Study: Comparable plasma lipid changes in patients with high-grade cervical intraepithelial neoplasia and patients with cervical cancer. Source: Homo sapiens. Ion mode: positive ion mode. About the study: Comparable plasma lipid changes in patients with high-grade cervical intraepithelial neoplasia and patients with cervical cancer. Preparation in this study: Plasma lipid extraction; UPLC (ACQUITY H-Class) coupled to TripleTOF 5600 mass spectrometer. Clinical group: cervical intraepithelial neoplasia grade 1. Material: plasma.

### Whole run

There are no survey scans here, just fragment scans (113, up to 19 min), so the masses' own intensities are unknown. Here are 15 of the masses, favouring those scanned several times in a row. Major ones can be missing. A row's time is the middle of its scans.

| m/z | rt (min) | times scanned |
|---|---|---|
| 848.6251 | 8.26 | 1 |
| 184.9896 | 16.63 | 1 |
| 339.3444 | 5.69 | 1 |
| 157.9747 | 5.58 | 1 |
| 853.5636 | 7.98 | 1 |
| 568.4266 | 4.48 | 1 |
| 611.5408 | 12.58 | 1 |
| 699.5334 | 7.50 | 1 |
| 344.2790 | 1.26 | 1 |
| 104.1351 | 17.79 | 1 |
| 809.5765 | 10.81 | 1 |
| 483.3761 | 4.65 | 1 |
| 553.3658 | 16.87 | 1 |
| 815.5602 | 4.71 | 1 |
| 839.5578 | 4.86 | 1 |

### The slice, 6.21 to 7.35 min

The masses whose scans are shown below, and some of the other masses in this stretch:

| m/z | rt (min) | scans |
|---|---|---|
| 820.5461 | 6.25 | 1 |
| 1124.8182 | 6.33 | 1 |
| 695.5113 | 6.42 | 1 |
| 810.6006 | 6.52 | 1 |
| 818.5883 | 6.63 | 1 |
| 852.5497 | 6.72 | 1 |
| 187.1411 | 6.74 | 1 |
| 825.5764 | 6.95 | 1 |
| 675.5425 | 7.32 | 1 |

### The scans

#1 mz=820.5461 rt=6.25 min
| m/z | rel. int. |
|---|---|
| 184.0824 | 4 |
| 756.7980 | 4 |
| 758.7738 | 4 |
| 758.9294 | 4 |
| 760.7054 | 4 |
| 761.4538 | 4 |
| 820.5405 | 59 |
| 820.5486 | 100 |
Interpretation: Tentatively the lipid PC 36:4;O (C44H80NO9P, [M+Na]+).

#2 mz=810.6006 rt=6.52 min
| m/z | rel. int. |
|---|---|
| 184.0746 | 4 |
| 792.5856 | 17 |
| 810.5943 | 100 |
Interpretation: Best ion formula, uncertain: C46H85NO8P+. Estimated probability 0.59.
Peaks:
  m/z 810.5943 C46H85NO8P+ precursor
  m/z 792.5856 C46H83NO7P+

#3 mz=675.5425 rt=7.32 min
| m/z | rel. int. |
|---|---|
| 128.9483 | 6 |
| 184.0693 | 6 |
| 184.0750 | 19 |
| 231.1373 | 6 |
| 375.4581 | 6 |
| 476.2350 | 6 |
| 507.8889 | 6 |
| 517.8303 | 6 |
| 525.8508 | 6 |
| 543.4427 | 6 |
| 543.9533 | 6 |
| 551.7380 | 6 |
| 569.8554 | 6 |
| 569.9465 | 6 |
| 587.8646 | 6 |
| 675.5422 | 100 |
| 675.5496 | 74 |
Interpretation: C37H76N2O6P+; most likely C37H75N2O6P as [M+H]+. No structure assigned.

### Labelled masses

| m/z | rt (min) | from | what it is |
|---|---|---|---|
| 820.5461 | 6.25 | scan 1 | tentatively PC 36:4;O, C44H80NO9P [M+Na]+ |
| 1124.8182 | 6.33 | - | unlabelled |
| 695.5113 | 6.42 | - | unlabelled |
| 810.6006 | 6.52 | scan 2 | tentatively C46H85NO8P+ |
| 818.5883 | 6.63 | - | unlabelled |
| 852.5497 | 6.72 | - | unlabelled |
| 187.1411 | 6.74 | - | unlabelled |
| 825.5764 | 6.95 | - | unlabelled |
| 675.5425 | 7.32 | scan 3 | probably C37H75N2O6P [M+H]+ |